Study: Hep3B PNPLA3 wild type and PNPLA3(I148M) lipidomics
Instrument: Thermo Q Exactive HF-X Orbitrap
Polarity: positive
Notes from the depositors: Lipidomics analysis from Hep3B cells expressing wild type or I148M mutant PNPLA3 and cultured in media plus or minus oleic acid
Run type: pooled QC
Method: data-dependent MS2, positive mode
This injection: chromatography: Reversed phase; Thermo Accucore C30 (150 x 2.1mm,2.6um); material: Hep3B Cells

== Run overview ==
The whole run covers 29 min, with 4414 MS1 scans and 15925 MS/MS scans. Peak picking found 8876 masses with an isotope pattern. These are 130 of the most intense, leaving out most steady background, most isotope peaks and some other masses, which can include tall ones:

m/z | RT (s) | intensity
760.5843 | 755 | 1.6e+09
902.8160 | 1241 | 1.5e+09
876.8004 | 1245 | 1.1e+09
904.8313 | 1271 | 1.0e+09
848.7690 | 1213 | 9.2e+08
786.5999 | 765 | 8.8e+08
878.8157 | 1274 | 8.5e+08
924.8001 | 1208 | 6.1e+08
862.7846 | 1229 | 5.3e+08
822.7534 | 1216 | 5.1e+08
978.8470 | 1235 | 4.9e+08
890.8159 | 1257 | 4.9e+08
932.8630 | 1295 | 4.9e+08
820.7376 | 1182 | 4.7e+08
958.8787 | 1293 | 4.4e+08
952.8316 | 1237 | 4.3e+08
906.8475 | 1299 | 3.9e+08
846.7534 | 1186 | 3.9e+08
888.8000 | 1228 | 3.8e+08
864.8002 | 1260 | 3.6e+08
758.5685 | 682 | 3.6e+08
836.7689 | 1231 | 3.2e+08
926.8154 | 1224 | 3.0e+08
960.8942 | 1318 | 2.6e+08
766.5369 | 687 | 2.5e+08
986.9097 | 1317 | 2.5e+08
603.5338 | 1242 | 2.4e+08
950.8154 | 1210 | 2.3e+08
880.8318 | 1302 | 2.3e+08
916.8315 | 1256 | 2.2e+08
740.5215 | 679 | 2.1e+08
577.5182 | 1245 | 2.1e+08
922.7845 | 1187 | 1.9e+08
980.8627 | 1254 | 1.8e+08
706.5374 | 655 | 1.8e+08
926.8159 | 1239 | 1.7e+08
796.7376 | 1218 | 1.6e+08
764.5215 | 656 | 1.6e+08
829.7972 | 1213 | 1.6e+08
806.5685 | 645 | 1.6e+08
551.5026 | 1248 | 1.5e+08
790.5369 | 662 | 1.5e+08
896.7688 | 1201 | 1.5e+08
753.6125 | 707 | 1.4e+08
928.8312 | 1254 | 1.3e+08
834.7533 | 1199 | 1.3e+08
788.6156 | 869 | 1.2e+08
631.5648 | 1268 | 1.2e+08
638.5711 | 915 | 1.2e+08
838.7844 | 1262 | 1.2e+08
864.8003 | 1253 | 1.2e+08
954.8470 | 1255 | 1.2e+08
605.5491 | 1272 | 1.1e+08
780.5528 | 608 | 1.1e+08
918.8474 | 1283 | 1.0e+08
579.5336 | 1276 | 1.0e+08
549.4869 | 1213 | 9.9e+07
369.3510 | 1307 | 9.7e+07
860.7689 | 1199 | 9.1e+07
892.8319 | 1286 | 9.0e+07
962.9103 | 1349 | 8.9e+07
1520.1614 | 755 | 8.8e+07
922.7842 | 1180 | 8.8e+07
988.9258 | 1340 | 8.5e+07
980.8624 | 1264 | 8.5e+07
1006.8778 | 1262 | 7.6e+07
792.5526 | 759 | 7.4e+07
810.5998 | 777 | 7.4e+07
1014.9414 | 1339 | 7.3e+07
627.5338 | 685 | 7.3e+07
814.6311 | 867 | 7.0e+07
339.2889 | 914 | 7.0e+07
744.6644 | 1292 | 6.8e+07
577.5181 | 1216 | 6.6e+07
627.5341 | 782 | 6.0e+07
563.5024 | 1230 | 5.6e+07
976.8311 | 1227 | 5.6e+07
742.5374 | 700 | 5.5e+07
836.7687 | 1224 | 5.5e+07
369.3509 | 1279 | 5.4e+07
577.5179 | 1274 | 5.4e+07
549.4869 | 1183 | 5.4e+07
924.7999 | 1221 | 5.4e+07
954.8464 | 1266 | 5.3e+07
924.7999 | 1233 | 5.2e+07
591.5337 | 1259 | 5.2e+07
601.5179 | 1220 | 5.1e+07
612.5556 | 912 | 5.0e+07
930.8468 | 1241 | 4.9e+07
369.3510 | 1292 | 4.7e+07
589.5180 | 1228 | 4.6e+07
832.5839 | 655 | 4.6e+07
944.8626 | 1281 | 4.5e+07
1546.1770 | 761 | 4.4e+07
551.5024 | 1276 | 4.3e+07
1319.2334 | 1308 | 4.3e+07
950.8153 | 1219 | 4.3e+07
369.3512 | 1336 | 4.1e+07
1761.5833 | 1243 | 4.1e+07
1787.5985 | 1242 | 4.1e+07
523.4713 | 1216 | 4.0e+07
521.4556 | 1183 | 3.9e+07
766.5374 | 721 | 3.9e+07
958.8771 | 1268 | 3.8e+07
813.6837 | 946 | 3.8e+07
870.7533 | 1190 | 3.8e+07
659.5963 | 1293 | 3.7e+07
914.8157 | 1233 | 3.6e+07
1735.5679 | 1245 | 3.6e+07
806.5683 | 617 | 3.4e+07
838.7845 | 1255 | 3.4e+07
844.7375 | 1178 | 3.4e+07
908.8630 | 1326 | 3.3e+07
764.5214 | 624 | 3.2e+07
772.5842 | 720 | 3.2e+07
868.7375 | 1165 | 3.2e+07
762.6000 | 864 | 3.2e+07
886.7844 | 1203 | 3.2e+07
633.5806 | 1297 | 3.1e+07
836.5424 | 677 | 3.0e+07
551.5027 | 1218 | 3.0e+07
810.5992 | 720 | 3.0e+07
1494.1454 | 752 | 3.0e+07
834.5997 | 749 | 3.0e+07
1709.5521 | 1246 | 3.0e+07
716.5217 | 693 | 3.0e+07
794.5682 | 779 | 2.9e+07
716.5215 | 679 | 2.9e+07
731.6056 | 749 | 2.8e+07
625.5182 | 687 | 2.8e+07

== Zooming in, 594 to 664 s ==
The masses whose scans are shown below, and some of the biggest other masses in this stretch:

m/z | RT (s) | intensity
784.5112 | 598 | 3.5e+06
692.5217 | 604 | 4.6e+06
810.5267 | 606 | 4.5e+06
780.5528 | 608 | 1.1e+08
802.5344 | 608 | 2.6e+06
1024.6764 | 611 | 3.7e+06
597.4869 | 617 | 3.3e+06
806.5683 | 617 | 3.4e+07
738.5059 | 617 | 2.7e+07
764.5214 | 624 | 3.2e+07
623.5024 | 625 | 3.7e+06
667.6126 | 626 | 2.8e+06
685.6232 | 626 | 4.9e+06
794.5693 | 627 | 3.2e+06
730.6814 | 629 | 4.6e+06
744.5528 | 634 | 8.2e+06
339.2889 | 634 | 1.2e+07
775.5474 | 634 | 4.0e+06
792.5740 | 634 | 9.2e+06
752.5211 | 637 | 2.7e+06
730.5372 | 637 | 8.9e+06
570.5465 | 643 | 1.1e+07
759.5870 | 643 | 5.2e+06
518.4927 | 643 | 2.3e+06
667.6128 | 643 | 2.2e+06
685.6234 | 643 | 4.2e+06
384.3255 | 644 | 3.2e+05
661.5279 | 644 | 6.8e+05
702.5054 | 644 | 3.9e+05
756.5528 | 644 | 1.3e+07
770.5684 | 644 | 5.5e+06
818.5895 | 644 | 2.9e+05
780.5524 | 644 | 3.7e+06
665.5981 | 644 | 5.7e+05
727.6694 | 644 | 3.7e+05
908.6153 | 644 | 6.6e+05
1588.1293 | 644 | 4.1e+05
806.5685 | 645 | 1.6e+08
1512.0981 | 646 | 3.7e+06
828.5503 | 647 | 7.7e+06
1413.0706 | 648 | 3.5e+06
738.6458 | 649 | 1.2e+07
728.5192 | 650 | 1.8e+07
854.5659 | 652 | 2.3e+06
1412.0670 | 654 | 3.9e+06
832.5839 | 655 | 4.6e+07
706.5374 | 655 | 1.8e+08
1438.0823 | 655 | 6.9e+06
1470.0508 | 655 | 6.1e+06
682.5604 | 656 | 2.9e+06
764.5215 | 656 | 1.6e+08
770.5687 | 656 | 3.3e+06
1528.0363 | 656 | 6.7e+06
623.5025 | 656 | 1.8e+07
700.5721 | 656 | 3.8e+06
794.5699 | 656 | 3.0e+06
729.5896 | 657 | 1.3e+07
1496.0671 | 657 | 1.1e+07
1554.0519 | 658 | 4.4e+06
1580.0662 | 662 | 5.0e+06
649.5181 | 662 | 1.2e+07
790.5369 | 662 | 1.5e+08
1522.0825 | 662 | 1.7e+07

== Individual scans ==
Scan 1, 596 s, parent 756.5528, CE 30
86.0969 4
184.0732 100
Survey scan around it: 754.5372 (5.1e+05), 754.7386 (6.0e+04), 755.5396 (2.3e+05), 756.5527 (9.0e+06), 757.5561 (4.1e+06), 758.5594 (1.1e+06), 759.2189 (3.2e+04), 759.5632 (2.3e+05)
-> Peaks explained: 184.0732 C5H15NO4P+, 86.0969 C5H12N+. Ion C42H79NO8P+, likely [M+H]+ of C42H78NO8P; structure open. Likely class: Glycerophospholipids.

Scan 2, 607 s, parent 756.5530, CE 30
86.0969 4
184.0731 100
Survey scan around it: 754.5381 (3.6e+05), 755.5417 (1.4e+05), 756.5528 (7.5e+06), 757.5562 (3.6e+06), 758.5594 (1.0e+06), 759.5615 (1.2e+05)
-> Assigned ions: 184.0731 C5H15NO4P+, 86.0969 C5H12N+. Ion C42H79NO8P+, likely [M+H]+ of C42H78NO8P; structure open.

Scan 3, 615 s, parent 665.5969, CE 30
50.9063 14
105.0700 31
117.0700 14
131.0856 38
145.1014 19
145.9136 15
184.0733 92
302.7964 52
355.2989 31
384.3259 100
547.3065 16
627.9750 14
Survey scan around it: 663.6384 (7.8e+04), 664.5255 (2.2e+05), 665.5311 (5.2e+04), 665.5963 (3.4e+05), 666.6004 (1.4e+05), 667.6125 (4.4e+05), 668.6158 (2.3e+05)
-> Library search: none. No confident formula.

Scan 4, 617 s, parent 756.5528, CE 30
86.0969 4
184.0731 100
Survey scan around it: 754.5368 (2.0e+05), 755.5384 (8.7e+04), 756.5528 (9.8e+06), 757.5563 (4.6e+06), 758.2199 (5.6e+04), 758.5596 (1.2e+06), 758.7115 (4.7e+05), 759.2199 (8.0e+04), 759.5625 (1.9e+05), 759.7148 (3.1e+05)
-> Fragment formulas: 184.0731 C5H15NO4P+, 86.0969 C5H12N+. Ion C42H79NO8P+, likely [M+H]+ of C42H78NO8P; structure open. Likely class: Glycerophospholipids.

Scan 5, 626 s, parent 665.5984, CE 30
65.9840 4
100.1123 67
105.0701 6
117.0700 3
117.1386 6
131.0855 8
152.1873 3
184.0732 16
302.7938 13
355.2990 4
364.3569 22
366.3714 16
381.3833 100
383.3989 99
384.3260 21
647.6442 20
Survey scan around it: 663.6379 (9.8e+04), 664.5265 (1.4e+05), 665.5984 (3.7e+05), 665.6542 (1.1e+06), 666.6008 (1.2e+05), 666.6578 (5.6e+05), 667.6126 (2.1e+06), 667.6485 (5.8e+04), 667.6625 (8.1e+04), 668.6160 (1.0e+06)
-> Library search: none. No confident formula. The spectrum may be mixed.

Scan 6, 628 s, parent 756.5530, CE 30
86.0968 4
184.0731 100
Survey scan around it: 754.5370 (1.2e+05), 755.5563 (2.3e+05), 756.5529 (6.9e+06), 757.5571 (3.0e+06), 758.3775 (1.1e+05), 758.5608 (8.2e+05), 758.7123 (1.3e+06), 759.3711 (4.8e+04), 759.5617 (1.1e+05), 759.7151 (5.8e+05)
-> Fragment formulas: 184.0731 C5H15NO4P+, 86.0968 C5H12N+. Ion C42H79NO8P+, likely [M+H]+ of C42H78NO8P; structure open. Likely class: Glycerophospholipids.

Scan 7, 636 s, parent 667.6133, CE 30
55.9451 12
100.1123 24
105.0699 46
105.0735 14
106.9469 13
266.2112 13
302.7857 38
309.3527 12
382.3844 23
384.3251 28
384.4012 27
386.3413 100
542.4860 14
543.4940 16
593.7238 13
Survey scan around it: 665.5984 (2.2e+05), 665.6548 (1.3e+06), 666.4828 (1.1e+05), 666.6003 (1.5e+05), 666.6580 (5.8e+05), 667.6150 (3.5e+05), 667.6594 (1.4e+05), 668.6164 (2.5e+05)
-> Best ion formula, uncertain: C44H79N2O2+. A better scan would help confirm this.

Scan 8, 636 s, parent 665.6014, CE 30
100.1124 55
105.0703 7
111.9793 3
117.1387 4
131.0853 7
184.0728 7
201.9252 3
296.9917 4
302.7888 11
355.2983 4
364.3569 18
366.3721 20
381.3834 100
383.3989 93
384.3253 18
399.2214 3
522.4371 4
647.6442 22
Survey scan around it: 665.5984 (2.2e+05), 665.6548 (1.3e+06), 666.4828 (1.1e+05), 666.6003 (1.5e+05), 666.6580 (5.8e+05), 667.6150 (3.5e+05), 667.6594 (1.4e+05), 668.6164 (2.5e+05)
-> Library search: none. No confident formula. The spectrum may be mixed.

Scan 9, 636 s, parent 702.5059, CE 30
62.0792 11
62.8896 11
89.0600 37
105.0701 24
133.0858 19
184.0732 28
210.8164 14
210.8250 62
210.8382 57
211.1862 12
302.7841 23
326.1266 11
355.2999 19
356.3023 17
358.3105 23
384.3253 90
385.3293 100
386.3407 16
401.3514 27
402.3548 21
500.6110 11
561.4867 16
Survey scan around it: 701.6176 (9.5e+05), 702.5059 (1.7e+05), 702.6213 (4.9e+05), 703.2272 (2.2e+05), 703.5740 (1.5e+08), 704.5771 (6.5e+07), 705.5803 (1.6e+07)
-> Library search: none. No confident formula. The spectrum may be mixed.

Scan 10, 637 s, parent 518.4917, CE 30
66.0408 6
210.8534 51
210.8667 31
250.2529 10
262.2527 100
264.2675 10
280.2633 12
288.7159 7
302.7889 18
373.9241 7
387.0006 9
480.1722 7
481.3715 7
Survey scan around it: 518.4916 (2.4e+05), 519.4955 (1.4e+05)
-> Peaks explained: 280.2633 C18H34NO+, 262.2527 C18H32N+, 250.2529 C17H32N+. Probably Cer 34:2;O2, C34H65NO3, as [M+H-H2O]+.

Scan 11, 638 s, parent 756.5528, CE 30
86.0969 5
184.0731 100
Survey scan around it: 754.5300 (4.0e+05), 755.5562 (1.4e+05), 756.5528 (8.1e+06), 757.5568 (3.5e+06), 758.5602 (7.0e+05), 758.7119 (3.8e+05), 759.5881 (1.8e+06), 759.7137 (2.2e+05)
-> Assigned product ions: 184.0731 C5H15NO4P+, 86.0969 C5H12N+. [M+H]+ of PC 34:3, C42H78NO8P (rule-based lipid annotation). Only the total of carbons and double bonds is known.

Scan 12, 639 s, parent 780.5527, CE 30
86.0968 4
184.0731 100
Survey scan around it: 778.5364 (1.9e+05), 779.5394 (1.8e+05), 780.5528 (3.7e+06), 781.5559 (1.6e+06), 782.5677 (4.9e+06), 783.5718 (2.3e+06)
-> Fragments: 184.0731 C5H15NO4P+, 86.0968 C5H12N+. [M+H]+ of PC 36:5, C44H78NO8P (rule-based lipid annotation). Only the total of carbons and double bonds is known.

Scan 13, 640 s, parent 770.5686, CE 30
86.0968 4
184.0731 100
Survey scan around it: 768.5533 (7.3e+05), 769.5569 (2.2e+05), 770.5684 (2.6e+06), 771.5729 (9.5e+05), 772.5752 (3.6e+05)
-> The ion is C43H81NO8P+. Likely class: Glycerophospholipids.

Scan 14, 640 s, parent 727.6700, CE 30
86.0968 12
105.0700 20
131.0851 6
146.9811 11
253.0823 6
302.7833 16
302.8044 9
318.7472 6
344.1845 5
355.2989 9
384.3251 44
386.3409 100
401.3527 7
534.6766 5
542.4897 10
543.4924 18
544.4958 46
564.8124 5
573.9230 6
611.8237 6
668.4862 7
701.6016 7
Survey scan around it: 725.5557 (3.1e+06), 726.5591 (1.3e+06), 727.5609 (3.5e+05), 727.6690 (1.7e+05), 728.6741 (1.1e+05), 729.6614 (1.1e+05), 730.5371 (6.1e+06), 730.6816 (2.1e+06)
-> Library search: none. No confident formula. The spectrum may be mixed.

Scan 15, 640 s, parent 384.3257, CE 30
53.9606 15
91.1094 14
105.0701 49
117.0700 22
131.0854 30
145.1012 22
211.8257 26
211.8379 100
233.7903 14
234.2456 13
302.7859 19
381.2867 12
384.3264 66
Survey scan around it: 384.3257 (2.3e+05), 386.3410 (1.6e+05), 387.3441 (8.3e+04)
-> Best ion formula, uncertain: C26H42NO+. May be an in-source fragment. Much of the strong signal is not assigned to this ion.

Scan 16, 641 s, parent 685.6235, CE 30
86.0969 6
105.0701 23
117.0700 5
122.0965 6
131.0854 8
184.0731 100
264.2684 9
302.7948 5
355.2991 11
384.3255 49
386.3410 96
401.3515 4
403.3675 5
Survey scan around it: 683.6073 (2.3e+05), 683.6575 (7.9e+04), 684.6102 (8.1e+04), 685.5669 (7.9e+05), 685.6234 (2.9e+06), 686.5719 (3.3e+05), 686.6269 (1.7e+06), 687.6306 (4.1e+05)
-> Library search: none. No confident formula.

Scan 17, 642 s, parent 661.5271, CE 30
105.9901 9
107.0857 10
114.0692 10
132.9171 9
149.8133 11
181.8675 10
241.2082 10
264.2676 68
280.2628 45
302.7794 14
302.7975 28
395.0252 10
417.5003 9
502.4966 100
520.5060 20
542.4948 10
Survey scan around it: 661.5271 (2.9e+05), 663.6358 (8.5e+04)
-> The ion is C36H74N2O6P+.

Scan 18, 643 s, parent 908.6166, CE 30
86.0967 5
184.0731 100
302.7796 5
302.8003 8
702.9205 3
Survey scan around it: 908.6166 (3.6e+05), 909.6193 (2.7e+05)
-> Fragment formulas: 184.0731 C5H15NO4P+, 86.0967 C5H12N+. phosphatidylcholine; PC 46:11; C54H86NO8P; [M+H]+. Only the total of carbons and double bonds is known.

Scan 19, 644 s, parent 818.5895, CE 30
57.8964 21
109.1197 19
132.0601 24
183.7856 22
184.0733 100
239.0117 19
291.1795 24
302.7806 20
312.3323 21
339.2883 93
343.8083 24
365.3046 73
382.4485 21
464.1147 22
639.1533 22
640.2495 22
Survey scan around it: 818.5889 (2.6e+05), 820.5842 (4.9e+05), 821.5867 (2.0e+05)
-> Assigned product ions: 239.0117 C10H8O5P+, 184.0733 C5H15NO4P+. The ion is C44H85NO10P+.

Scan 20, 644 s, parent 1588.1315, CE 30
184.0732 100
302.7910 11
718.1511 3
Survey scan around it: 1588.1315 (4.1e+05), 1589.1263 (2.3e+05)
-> Best ion formula, uncertain: C90H161N2O16P2+.

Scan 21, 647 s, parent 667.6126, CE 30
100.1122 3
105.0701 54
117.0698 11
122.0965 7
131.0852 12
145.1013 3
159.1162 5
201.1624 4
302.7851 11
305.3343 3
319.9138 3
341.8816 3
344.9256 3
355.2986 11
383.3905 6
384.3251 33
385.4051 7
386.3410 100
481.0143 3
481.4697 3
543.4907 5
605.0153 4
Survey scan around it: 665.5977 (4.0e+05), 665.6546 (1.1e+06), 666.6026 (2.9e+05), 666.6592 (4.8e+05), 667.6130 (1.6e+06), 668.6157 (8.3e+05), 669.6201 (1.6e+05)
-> Fragments: 385.4051 C25H53O2+, 131.0852 C10H11+, 117.0698 C9H9+, 105.0701 C8H9+. Ion C44H79N2O2+, likely [M+H]+ of C44H78N2O2; structure open.

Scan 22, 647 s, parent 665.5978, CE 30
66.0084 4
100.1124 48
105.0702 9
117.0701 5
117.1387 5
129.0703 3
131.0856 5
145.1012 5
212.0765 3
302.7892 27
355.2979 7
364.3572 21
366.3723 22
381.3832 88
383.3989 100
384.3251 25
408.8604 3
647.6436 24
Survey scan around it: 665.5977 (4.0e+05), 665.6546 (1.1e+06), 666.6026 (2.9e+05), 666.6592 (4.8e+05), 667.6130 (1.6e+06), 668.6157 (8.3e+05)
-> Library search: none. No confident formula. The spectrum may be mixed.

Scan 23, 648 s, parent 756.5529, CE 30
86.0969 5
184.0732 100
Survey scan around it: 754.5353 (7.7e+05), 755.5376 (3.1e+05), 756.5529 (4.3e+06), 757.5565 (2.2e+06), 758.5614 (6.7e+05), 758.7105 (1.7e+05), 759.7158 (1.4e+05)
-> Fragments: 184.0732 C5H15NO4P+, 86.0969 C5H12N+. Lipid: PC 34:3 (C42H78NO8P, [M+H]+).

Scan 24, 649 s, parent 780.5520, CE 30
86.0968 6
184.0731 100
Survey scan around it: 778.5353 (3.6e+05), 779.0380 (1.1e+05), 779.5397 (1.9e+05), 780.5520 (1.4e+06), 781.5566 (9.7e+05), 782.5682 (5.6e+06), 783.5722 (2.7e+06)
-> Ion C44H79NO8P+, likely [M+H]+ of C44H78NO8P; structure open. Likely class: Glycerophospholipids.

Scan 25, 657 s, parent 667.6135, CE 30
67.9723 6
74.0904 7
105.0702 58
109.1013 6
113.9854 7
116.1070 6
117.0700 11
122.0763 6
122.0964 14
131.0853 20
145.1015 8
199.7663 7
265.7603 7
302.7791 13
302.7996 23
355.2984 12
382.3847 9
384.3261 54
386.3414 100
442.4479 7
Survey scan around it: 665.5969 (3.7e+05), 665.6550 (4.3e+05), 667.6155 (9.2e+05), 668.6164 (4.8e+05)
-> Best ion formula, uncertain: C44H79N2O2+. A better scan would help confirm this.
Chance of each structure for C44H78N2O2 [M+H]+:
CCCCCCCCC=CCCCCCCCC(=O)NCc1cccc(CNC(=O)CCCCCCCCCCCCCCCCC)c1 (in silico): 7%
CCCCCCCCC=CCCCCCCCC(=O)NCc1ccc(CNC(=O)CCCCCCCCCCCCCCCCC)cc1 (in silico): 4%
none of these: 89%

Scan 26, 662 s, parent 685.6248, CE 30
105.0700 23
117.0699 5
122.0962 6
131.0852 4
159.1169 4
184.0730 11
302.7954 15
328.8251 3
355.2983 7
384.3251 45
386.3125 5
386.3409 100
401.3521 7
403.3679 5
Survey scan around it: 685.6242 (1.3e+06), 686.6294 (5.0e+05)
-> Assigned ions: 122.0962 C8H12N+, 117.0699 C9H9+, 105.0700 C8H9+. Best ion formula, uncertain: C44H81N2O3+.

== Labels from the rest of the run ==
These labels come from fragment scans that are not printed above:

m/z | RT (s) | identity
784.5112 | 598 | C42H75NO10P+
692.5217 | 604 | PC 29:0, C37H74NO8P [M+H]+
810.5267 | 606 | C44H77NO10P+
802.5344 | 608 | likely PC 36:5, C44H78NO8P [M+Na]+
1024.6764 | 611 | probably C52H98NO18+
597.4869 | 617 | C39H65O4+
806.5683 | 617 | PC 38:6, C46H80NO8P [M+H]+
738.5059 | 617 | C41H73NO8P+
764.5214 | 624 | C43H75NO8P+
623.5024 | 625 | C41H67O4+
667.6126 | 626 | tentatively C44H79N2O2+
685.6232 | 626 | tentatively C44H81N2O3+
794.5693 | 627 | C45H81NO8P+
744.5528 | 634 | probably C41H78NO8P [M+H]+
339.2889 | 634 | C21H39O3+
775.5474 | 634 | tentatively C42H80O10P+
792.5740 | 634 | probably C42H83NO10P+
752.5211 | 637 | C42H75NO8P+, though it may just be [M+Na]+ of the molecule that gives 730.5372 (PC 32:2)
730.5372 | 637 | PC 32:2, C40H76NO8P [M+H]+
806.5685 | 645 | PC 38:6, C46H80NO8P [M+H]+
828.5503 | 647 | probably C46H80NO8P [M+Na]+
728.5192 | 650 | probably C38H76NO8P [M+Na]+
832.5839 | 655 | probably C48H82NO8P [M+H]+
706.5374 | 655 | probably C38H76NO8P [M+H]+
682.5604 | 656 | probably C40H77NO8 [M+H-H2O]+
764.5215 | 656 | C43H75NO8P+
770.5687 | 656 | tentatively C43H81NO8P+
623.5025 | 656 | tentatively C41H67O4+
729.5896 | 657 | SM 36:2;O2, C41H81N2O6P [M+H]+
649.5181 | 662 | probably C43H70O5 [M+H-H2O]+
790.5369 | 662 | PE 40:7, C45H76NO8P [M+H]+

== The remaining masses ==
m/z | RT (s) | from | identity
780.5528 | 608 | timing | probably [M+H]+ of the molecule that gives 802.5344 (likely PC 36:5)
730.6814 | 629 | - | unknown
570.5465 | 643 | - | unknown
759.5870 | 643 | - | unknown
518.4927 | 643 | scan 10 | likely Cer 34:2;O2, C34H65NO3 [M+H-H2O]+
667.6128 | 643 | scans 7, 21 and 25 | probably C44H78N2O2 [M+H]+
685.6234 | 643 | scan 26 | tentatively C44H81N2O3+
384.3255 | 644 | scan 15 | tentatively C26H42NO+ (the spectrum may be mixed)
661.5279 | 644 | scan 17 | probably C36H74N2O6P+
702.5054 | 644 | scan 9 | unknown
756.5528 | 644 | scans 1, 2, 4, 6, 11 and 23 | PC 34:3, C42H78NO8P [M+H]+
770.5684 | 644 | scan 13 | C43H81NO8P+
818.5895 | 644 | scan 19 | probably C44H85NO10P+
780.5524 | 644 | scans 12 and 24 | PC 36:5, C44H78NO8P [M+H]+
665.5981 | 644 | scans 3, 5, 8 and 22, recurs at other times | unknown (perhaps background, or a peak's tail)
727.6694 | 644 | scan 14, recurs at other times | unknown (perhaps background, or a peak's tail)
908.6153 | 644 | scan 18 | PC 46:11, C54H86NO8P [M+H]+
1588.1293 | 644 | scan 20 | tentatively C90H161N2O16P2+
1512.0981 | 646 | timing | probably [2M+H]+ of the molecule that gives 756.5528 (PC 34:3)
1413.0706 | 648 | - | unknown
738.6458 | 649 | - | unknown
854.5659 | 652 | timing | probably [M+Na]+ of the molecule that gives 832.5839 (C48H82NO8P)
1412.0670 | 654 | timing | probably [2M+H]+ of the molecule that gives 706.5374 (C38H76NO8P)
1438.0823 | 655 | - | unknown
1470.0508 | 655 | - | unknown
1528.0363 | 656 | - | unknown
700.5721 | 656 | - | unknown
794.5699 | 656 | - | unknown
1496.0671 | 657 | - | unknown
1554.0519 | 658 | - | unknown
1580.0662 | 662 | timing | probably [2M+H]+ of the molecule that gives 790.5369 (PE 40:7)
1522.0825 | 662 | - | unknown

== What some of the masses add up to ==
- At 608 s, 2 masses probably come from one molecule, likely PC 36:5 (C44H78NO8P): 802.5344 [M+Na]+ and 780.5528 [M+H]+.
- At 644 s, 2 masses probably come from one molecule, PC 34:3 (C42H78NO8P): 756.5528 [M+H]+ and 1512.0981 [2M+H]+.
- At 655 s, 2 masses probably come from one molecule, C48H82NO8P: 832.5839 [M+H]+ and 854.5659 [M+Na]+.
- At 655 s, 2 masses probably come from one molecule, C38H76NO8P: 706.5374 [M+H]+ and 1412.0670 [2M+H]+.
- At 662 s, 2 masses probably come from one molecule, PE 40:7 (C45H76NO8P): 790.5369 [M+H]+ and 1580.0662 [2M+H]+.